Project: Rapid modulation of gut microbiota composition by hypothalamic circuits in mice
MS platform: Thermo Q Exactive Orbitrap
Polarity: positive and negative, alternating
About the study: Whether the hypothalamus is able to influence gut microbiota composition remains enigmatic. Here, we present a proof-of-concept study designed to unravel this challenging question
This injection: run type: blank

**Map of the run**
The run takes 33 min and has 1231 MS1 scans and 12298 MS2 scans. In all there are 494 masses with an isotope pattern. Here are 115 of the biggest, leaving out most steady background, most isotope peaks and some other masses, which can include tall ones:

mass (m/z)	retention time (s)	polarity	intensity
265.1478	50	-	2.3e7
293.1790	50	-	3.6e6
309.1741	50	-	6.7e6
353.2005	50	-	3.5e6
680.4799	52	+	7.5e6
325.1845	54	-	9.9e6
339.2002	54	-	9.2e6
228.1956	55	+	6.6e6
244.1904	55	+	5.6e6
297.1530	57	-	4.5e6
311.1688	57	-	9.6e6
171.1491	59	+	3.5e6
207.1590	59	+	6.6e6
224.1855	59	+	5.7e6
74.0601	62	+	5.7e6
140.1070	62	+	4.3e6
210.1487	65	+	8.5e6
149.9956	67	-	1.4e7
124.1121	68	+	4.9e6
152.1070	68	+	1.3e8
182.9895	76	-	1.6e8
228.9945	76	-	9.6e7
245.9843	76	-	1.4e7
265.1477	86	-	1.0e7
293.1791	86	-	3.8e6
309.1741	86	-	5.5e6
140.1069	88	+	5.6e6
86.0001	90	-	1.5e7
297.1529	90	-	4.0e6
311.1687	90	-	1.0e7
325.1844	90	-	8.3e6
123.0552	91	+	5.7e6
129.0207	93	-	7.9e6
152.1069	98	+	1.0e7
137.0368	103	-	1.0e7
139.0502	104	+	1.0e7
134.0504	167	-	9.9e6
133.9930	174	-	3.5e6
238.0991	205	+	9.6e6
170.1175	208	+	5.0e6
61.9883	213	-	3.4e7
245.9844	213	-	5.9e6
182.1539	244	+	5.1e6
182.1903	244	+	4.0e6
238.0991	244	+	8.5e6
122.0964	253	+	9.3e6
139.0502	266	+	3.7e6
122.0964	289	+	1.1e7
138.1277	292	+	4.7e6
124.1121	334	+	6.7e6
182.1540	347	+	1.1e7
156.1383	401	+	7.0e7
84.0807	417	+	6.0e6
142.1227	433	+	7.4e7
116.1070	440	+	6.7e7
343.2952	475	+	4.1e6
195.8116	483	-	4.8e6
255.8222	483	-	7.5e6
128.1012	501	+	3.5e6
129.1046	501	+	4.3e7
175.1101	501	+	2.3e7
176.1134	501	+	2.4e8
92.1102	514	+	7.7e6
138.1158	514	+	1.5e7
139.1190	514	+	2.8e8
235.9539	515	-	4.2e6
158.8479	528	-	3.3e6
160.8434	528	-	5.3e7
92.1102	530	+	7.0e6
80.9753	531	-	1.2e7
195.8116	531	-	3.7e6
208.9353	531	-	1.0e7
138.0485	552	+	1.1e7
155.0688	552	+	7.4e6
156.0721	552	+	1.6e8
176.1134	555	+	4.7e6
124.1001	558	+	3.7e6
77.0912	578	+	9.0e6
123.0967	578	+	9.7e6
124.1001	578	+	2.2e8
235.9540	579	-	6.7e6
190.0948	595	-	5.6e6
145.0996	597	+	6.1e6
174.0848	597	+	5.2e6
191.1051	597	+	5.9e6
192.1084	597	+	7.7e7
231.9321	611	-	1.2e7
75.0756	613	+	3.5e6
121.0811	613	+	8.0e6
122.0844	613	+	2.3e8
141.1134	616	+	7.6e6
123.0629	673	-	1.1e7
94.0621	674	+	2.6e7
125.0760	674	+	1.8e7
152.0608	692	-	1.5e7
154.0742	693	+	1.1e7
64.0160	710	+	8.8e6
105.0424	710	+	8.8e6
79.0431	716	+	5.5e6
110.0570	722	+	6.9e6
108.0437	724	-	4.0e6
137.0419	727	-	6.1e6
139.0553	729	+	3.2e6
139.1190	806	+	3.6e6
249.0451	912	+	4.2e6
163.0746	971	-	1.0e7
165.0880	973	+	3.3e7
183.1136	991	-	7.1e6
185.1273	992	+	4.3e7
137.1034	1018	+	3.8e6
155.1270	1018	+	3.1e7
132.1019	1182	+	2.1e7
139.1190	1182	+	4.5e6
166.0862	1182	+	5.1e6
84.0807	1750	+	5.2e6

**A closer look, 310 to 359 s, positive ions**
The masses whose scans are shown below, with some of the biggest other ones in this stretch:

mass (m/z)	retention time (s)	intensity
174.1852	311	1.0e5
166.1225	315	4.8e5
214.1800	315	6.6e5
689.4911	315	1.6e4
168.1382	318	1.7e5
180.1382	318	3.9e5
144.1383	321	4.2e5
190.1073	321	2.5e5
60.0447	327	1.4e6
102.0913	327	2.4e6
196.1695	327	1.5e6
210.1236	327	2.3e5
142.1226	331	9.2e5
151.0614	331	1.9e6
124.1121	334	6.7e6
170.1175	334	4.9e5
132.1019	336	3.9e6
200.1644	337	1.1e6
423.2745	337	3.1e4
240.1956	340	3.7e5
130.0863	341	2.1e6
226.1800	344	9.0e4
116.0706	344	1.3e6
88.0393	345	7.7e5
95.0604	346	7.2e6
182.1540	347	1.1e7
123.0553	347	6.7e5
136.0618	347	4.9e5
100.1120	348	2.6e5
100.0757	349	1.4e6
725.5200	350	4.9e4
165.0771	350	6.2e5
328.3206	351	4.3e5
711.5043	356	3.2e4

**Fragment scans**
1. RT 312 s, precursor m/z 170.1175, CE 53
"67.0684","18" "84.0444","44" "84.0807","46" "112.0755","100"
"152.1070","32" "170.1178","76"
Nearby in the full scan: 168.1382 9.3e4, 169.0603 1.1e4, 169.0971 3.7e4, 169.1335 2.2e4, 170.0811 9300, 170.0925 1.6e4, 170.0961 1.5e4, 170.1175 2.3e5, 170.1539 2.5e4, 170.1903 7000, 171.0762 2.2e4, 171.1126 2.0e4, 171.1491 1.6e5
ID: Composition C9H16NO2+; not identified further.
Peak formulas, by exact mass: 170.1178: C9H16NO2+ precursor; 152.1070: C9H14NO+ (H2O lost); 112.0755: C6H10NO+ (C3H6O lost); 84.0807: C5H10N+ (C4H6O2 lost); 84.0444: C4H6NO+ (C5H10O lost)

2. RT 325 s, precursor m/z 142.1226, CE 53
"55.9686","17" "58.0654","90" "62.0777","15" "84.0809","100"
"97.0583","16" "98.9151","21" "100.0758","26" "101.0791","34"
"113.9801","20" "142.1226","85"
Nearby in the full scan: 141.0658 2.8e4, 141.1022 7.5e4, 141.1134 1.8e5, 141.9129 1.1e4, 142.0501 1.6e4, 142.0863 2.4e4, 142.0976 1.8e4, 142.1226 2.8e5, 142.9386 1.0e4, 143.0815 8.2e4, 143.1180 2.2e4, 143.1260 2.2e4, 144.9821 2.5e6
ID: Composition C8H16NO+; not identified further.
Peak formulas, by exact mass: 142.1226: C8H16NO+ precursor; 100.0758: C5H10NO+ (C3H6 lost); 84.0809: C5H10N+ (C3H6O lost); 58.0654: C3H8N+ (C5H8O lost)
Ranked candidates for C8H16NO [M]+: dimethyl-(2-oxopropyl)-prop-2-enylazanium, C=CC[N+](C)(C)CC(C)=O, p=27%; 2-acetyl-1,1-dimethylpyrrolidin-1-ium, CC(=O)C1CCC[N+]1(C)C, p=9%; not listed, p=64%

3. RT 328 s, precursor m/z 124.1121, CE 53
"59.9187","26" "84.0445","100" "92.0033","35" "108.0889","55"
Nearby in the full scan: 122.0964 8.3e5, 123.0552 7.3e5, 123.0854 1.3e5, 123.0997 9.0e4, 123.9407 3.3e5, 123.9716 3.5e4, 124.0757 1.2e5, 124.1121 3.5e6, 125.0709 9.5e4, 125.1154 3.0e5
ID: Ion formula probably C8H14N+. Some main peaks are unassigned, so the spectrum may be mixed.

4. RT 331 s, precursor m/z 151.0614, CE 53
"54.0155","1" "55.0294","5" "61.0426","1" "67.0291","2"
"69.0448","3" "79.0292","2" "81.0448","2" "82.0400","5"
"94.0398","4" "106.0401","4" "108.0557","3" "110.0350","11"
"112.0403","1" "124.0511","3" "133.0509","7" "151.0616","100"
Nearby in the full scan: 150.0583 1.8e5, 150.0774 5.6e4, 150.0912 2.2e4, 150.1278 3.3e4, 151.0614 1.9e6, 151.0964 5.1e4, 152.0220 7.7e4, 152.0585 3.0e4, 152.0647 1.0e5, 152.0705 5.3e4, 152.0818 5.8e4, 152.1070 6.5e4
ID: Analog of Hypoxanthine (O=c1[nH]cnc2[nH]cnc12); mass difference +14.0157, +CH2. Formula C6H6N4O, [M+H]+. Treat the relationship as a lead only.
Peak formulas, by exact mass: 151.0616: C6H7N4O+ precursor; 133.0509: C6H5N4+ (H2O lost); 124.0511: C5H6N3O+ (HCN lost); 110.0350: C4H4N3O+ (C2H3N lost); 108.0557: C5H6N3+ (HNCO lost); 106.0401: C5H4N3+ (CH3NO lost); 94.0398: C4H4N3+ (C2H3NO lost); 82.0400: C3H4N3+ (C3H3NO lost); 81.0448: C4H5N2+ (C2H2N2O lost); 79.0292: C4H3N2+ (C2H4N2O lost); 69.0448: C3H5N2+ (C3H2N2O lost); 67.0291: C3H3N2+ (C3H4N2O lost); 55.0294: C2H3N2+ (C4H4N2O lost)

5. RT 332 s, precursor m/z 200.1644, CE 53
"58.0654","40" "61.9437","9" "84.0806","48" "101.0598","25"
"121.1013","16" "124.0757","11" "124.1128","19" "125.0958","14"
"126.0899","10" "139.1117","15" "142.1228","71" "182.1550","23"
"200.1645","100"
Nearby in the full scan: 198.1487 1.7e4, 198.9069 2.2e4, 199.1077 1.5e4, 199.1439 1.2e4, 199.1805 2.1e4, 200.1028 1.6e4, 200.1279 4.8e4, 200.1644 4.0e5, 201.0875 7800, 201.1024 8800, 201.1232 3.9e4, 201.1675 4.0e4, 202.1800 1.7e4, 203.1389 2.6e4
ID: Ion formula probably C11H22NO2+.
Peak formulas, by exact mass: 200.1645: C11H22NO2+ precursor; 182.1550: C11H20NO+ (H2O lost); 142.1228: C8H16NO+ (C3H6O lost); 139.1117: C9H15O+ (C2H7NO lost); 125.0958: C8H13O+ (C3H9NO lost); 124.1128: C8H14N+ (C3H8O2 lost); 121.1013: C9H13+; 101.0598: C5H9O2+ (C6H13N lost); 84.0806: C5H10N+ (C6H12O2 lost); 58.0654: C3H8N+ (C8H14O2 lost)

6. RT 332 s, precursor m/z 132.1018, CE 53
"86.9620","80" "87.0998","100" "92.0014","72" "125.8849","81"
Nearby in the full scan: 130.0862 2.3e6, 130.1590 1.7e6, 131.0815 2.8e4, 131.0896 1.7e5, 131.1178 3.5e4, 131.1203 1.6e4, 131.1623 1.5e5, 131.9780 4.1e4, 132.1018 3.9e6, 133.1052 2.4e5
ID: Composition C6H14NO2+; not identified further. Some main peaks are unassigned, so the spectrum may be mixed.

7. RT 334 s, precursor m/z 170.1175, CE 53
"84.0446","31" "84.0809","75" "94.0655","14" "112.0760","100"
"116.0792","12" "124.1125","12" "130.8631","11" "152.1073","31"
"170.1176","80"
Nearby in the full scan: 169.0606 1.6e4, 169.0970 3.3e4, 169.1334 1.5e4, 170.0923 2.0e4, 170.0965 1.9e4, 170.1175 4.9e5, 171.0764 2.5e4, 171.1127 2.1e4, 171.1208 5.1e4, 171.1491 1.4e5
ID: Composition C9H16NO2+; not identified further.
Peak formulas, by exact mass: 170.1176: C9H16NO2+ precursor; 152.1073: C9H14NO+ (H2O lost); 124.1125: C8H14N+ (CH2O2 lost); 112.0760: C6H10NO+ (C3H6O lost); 94.0655: C6H8N+ (C3H8O2 lost); 84.0809: C5H10N+ (C4H6O2 lost); 84.0446: C4H6NO+ (C5H10O lost)

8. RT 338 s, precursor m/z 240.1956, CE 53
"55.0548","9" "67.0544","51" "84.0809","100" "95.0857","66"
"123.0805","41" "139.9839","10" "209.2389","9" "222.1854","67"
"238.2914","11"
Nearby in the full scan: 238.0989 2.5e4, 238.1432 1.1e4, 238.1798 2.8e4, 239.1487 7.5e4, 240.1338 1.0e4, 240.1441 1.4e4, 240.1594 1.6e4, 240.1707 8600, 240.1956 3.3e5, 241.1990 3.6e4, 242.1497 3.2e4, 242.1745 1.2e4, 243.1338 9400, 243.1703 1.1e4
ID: Ion C14H26NO2+, likely [M+H]+ of C14H25NO2; structure open.
Peak formulas, by exact mass: 222.1854: C14H24NO+ (H2O lost); 123.0805: C8H11O+ (C6H15NO lost); 95.0857: C7H11+ (C7H15NO2 lost); 84.0809: C5H10N+ (C9H16O2 lost); 67.0544: C5H7+ (C9H19NO2 lost); 55.0548: C4H7+ (C10H19NO2 lost)

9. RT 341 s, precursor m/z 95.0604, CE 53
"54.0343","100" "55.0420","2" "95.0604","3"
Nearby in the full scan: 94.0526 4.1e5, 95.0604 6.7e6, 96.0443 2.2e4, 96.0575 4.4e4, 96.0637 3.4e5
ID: Composition C5H7N2+; not identified further.
Peak formulas, by exact mass: 95.0604: C5H7N2+ precursor; 54.0343: C3H4N+ (C2H3N lost)

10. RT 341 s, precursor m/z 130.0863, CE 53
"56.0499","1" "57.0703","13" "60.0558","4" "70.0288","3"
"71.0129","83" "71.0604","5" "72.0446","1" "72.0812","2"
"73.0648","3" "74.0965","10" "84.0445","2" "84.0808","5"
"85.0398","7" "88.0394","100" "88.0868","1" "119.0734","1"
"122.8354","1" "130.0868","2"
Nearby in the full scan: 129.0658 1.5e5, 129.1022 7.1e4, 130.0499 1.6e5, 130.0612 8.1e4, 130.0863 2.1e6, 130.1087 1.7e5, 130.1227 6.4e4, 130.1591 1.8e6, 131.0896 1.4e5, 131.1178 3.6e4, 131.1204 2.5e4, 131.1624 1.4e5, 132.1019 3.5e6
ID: Ion C6H12NO2+, likely [M+H]+ of C6H11NO2; structure open.
Peak formulas, by exact mass: 130.0868: C6H12NO2+ precursor; 88.0394: C3H6NO2+ (C3H6 lost); 84.0808: C5H10N+ (CH2O2 lost); 74.0965: C4H12N+ (C2O2 lost); 71.0129: C3H3O2+ (C3H9N lost); 57.0703: C4H9+ (C2H3NO2 lost)
Ranked candidates for C6H11NO2 [M+H]+: CC(C)NC(=O)C=CO (in silico), p=9%; 3-propoxyprop-2-enamide, CCCOC=CC(N)=O, p=3%; 3-hydroxy-N-propylprop-2-enamide, CCCNC(=O)C=CO, p=3%; not listed, p=85%

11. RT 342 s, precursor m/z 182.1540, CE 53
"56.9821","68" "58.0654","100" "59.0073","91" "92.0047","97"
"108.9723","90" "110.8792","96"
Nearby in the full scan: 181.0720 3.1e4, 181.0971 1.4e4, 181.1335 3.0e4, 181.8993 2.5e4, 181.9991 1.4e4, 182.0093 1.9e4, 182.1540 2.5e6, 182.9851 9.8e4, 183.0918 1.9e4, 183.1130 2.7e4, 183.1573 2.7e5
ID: Ion formula probably C11H20NO+. Some main peaks are unassigned, so the spectrum may be mixed.

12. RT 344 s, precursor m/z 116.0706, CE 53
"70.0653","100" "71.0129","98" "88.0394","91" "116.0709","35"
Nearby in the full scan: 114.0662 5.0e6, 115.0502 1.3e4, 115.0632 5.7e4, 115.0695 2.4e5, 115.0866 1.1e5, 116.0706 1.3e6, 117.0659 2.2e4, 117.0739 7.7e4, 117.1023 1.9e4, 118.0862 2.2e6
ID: Ion C5H10NO2+, likely [M+H]+ of C5H9NO2; structure open.
Peak formulas, by exact mass: 116.0709: C5H10NO2+ precursor; 88.0394: C3H6NO2+ (C2H4 lost); 71.0129: C3H3O2+ (C2H7N lost); 70.0653: C4H8N+ (CH2O2 lost)

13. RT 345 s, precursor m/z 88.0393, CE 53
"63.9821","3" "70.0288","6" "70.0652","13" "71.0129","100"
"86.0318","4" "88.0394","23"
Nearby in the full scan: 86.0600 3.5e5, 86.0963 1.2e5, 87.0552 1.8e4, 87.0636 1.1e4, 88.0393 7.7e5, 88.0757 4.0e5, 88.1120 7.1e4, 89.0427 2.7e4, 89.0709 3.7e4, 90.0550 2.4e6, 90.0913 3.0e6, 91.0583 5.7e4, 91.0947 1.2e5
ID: Composition C3H6NO2+; not identified further.
Peak formulas, by exact mass: 88.0394: C3H6NO2+ precursor; 71.0129: C3H3O2+ (NH3 lost); 70.0288: C3H4NO+ (H2O lost)

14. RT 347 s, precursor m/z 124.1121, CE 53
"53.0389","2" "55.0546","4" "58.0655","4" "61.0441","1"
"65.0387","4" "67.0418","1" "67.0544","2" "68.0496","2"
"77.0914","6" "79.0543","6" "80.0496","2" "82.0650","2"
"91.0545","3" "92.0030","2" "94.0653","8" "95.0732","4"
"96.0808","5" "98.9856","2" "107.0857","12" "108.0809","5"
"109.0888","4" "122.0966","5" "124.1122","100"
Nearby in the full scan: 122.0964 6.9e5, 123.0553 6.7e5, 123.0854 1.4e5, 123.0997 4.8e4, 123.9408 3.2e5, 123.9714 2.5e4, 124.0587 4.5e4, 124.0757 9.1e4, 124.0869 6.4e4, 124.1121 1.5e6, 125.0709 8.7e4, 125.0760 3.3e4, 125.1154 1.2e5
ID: Composition C8H14N+; not identified further.
Peak formulas, by exact mass: 124.1122: C8H14N+ precursor; 108.0809: C7H10N+ (CH4 lost); 107.0857: C8H11+ (NH3 lost); 96.0808: C6H10N+ (C2H4 lost); 94.0653: C6H8N+ (C2H6 lost); 82.0650: C5H8N+ (C3H6 lost); 80.0496: C5H6N+ (C3H8 lost); 79.0543: C6H7+ (C2H7N lost); 68.0496: C4H6N+ (C4H8 lost); 67.0544: C5H7+ (C3H7N lost); 65.0387: C5H5+ (C3H9N lost); 58.0655: C3H8N+ (C5H6 lost); 55.0546: C4H7+ (C4H7N lost); 53.0389: C4H5+ (C4H9N lost)

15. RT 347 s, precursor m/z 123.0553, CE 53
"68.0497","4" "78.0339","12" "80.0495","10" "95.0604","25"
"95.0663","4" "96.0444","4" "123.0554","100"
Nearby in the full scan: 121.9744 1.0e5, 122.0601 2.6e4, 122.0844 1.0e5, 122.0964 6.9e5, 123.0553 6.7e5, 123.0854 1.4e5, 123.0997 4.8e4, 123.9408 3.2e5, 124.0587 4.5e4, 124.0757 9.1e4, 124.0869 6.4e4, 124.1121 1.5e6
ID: Ion C6H7N2O+, likely [M+H]+ of C6H6N2O; structure open.
Peak formulas, by exact mass: 123.0554: C6H7N2O+ precursor; 96.0444: C5H6NO+ (HCN lost); 95.0604: C5H7N2+ (CO lost); 80.0495: C5H6N+ (HNCO lost); 78.0339: C5H4N+ (CH3NO lost); 68.0497: C4H6N+ (C2HNO lost)
Ranked candidates for C6H6N2O [M+H]+: Nicotinamide, NC(=O)c1cccnc1, p=5%; 2-amino-4-iminocyclohexa-2,5-dien-1-one, N=C1C=CC(=O)C(N)=C1, p=5%; Isonicotinamide, NC(=O)c1ccncc1, p=5%; 4,5-dihydro-1H-pyrrolo[3,4-b]pyrrol-6-one, O=C1NCc2cc[nH]c21, p=3%; not listed, p=82%

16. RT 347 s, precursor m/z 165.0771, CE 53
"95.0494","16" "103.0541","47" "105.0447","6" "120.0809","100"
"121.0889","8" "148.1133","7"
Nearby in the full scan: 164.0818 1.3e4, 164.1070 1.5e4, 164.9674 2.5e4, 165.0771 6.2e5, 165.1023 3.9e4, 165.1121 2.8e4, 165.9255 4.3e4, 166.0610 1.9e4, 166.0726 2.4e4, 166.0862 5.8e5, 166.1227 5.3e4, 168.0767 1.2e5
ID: Composition C7H9N4O+; not identified further. This scan alone may not settle the call. Some main peaks are unassigned, so the spectrum may be mixed.

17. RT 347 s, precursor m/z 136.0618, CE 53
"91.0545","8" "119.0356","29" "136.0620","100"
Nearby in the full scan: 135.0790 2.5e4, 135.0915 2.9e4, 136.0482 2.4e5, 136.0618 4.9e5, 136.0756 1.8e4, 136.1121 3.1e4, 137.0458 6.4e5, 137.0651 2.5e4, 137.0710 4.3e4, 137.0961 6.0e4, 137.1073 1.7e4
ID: Composition C5H6N5+; not identified further.
Peak formulas, by exact mass: 136.0620: C5H6N5+ precursor; 119.0356: C5H3N4+ (NH3 lost)

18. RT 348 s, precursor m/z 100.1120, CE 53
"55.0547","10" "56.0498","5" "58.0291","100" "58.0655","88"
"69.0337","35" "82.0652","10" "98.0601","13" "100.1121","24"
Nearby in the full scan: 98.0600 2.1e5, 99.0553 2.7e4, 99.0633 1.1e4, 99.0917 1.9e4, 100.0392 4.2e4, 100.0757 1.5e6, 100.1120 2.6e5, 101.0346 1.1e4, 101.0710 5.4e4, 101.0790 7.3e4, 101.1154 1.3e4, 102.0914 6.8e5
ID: Tentatively Cyclohexylamine, NC1CCCCC1 (C6H13N, [M+H]+). The spectrum may be mixed.

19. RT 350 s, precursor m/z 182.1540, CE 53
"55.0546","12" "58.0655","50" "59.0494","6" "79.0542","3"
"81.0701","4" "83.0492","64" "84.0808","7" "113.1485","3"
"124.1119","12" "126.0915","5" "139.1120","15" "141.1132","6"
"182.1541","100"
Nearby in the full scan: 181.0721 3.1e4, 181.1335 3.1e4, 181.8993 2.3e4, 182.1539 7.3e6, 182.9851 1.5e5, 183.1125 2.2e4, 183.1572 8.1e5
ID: Composition C11H20NO+; not identified further.
Peak formulas, by exact mass: 182.1541: C11H20NO+ precursor; 139.1120: C9H15O+ (C2H5N lost); 126.0915: C7H12NO+ (C4H8 lost); 124.1119: C8H14N+ (C3H6O lost); 84.0808: C5H10N+ (C6H10O lost); 83.0492: C5H7O+ (C6H13N lost); 81.0701: C6H9+ (C5H11NO lost); 79.0542: C6H7+ (C5H13NO lost); 59.0494: C3H7O+ (C8H13N lost); 58.0655: C3H8N+ (C8H12O lost); 55.0546: C4H7+ (C7H13NO lost)

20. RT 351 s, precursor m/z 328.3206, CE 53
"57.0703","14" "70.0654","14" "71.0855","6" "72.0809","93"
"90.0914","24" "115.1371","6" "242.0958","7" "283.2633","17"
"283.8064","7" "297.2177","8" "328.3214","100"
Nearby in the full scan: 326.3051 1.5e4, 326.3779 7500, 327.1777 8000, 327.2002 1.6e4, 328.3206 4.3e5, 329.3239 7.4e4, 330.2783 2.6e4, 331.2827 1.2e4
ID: Ion C20H42NO2+, likely [M+H]+ of C20H41NO2; structure open. Class: Fatty Acyls.
Peak formulas, by exact mass: 328.3214: C20H42NO2+ precursor; 283.2633: C18H35O2+ (C2H7N lost); 90.0914: C4H12NO+; 72.0809: C4H10N+; 71.0855: C5H11+; 70.0654: C4H8N+; 57.0703: C4H9+
Ranked candidates for C20H41NO2 [M+H]+: 2-(dimethylamino)ethyl hexadecanoate, CCCCCCCCCCCCCCCC(=O)OCCN(C)C, p=16%; 1-(dimethylamino)ethyl hexadecanoate, CCCCCCCCCCCCCCCC(=O)OC(C)N(C)C, p=9%; not listed, p=75%

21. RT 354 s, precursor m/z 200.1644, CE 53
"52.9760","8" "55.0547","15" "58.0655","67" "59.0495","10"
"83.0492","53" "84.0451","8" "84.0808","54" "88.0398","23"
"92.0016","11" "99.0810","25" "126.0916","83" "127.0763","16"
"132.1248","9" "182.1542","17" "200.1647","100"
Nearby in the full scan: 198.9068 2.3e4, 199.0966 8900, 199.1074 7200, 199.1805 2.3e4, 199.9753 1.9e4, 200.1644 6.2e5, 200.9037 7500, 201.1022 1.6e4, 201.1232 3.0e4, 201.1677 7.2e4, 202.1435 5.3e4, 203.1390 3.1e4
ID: Composition C11H22NO2+; not identified further.
Peak formulas, by exact mass: 200.1647: C11H22NO2+ precursor; 182.1542: C11H20NO+ (H2O lost); 127.0763: C7H11O2+ (C4H11N lost); 126.0916: C7H12NO+ (C4H10O lost); 99.0810: C6H11O+ (C5H11NO lost); 88.0398: C3H6NO2+ (C8H16 lost); 84.0808: C5H10N+ (C6H12O2 lost); 84.0451: C4H6NO+ (C7H16O lost); 83.0492: C5H7O+ (C6H15NO lost); 59.0495: C3H7O+ (C8H15NO lost); 58.0655: C3H8N+ (C8H14O2 lost); 55.0547: C4H7+ (C7H15NO2 lost)

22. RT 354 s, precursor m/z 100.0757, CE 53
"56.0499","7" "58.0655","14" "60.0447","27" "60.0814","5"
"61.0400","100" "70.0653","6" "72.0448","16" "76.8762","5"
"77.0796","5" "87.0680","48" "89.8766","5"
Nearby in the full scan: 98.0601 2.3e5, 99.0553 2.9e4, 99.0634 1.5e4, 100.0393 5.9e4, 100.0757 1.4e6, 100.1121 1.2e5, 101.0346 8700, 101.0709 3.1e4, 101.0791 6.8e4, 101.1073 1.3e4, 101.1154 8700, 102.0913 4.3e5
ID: Composition C5H10NO+; not identified further.
Peak formulas, by exact mass: 72.0448: C3H6NO+ (C2H4 lost); 70.0653: C4H8N+ (CH2O lost); 60.0447: C2H6NO+ (C3H4 lost); 58.0655: C3H8N+ (C2H2O lost); 56.0499: C3H6N+ (C2H4O lost)

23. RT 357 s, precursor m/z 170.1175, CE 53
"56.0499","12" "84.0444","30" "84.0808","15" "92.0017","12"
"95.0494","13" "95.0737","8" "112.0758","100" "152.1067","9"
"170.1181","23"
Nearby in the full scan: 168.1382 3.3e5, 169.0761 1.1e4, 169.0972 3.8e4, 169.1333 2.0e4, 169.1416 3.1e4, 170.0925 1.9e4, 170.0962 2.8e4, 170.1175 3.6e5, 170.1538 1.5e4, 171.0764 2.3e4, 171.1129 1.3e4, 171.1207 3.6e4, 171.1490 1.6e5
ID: Ion C9H16NO2+, likely [M+H]+ of C9H15NO2; structure open.
Peak formulas, by exact mass: 170.1181: C9H16NO2+ precursor; 152.1067: C9H14NO+ (H2O lost); 112.0758: C6H10NO+ (C3H6O lost); 95.0494: C6H7O+ (C3H9NO lost); 84.0808: C5H10N+ (C4H6O2 lost); 84.0444: C4H6NO+ (C5H10O lost); 56.0499: C3H6N+ (C6H10O2 lost)
Ranked candidates for C9H15NO2 [M+H]+: C=CC1NCC2OC(C)(C)OC12, p=6%; 4,4-dimethyl-3,5-dioxa-8-azatricyclo[5.2.1.02,6]decane, CC1(C)OC2C3CNC(C3)C2O1, p=4%; not listed, p=90%

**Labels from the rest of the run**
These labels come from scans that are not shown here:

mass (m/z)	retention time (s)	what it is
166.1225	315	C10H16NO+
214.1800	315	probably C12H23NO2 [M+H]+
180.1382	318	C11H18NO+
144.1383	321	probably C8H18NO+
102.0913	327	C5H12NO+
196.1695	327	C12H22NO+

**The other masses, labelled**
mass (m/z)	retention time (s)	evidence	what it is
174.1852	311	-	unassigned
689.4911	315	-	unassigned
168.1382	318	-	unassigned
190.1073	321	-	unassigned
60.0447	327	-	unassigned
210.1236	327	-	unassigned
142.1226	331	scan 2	C8H16NO+
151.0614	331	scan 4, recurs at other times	probably C6H6N4O [M+H]+ (perhaps background, or a peak's tail)
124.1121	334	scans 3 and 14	tentatively C8H14N+ (the spectrum may be mixed)
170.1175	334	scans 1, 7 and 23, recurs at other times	probably C9H15NO2 [M+H]+ (perhaps background, or a peak's tail)
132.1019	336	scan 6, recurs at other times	probably C6H14NO2+ (the spectrum may be mixed) (perhaps background, or a peak's tail)
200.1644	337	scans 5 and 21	tentatively C11H22NO2+
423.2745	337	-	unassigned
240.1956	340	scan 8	probably C14H25NO2 [M+H]+
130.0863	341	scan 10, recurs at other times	probably C6H11NO2 [M+H]+ (perhaps background, or a peak's tail)
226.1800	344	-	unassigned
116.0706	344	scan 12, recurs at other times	probably C5H9NO2 [M+H]+ (perhaps background, or a peak's tail)
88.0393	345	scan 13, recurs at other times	C3H6NO2+ (perhaps background, or a peak's tail)
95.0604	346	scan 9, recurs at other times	C5H7N2+ (perhaps background, or a peak's tail)
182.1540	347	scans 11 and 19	tentatively C11H20NO+ (the spectrum may be mixed)
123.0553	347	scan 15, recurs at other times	probably C6H6N2O [M+H]+ (perhaps background, or a peak's tail)
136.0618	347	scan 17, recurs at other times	C5H6N5+ (perhaps background, or a peak's tail)
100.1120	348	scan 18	tentatively Cyclohexylamine, C6H13N [M+H]+ (the spectrum may be mixed), usually a lab contaminant
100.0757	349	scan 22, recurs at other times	C5H10NO+ (perhaps background, or a peak's tail)
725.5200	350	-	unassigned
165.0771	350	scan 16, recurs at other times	probably C7H9N4O+ (the spectrum may be mixed) (perhaps background, or a peak's tail)
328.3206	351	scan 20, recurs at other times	probably C20H41NO2 [M+H]+ (perhaps background, or a peak's tail)
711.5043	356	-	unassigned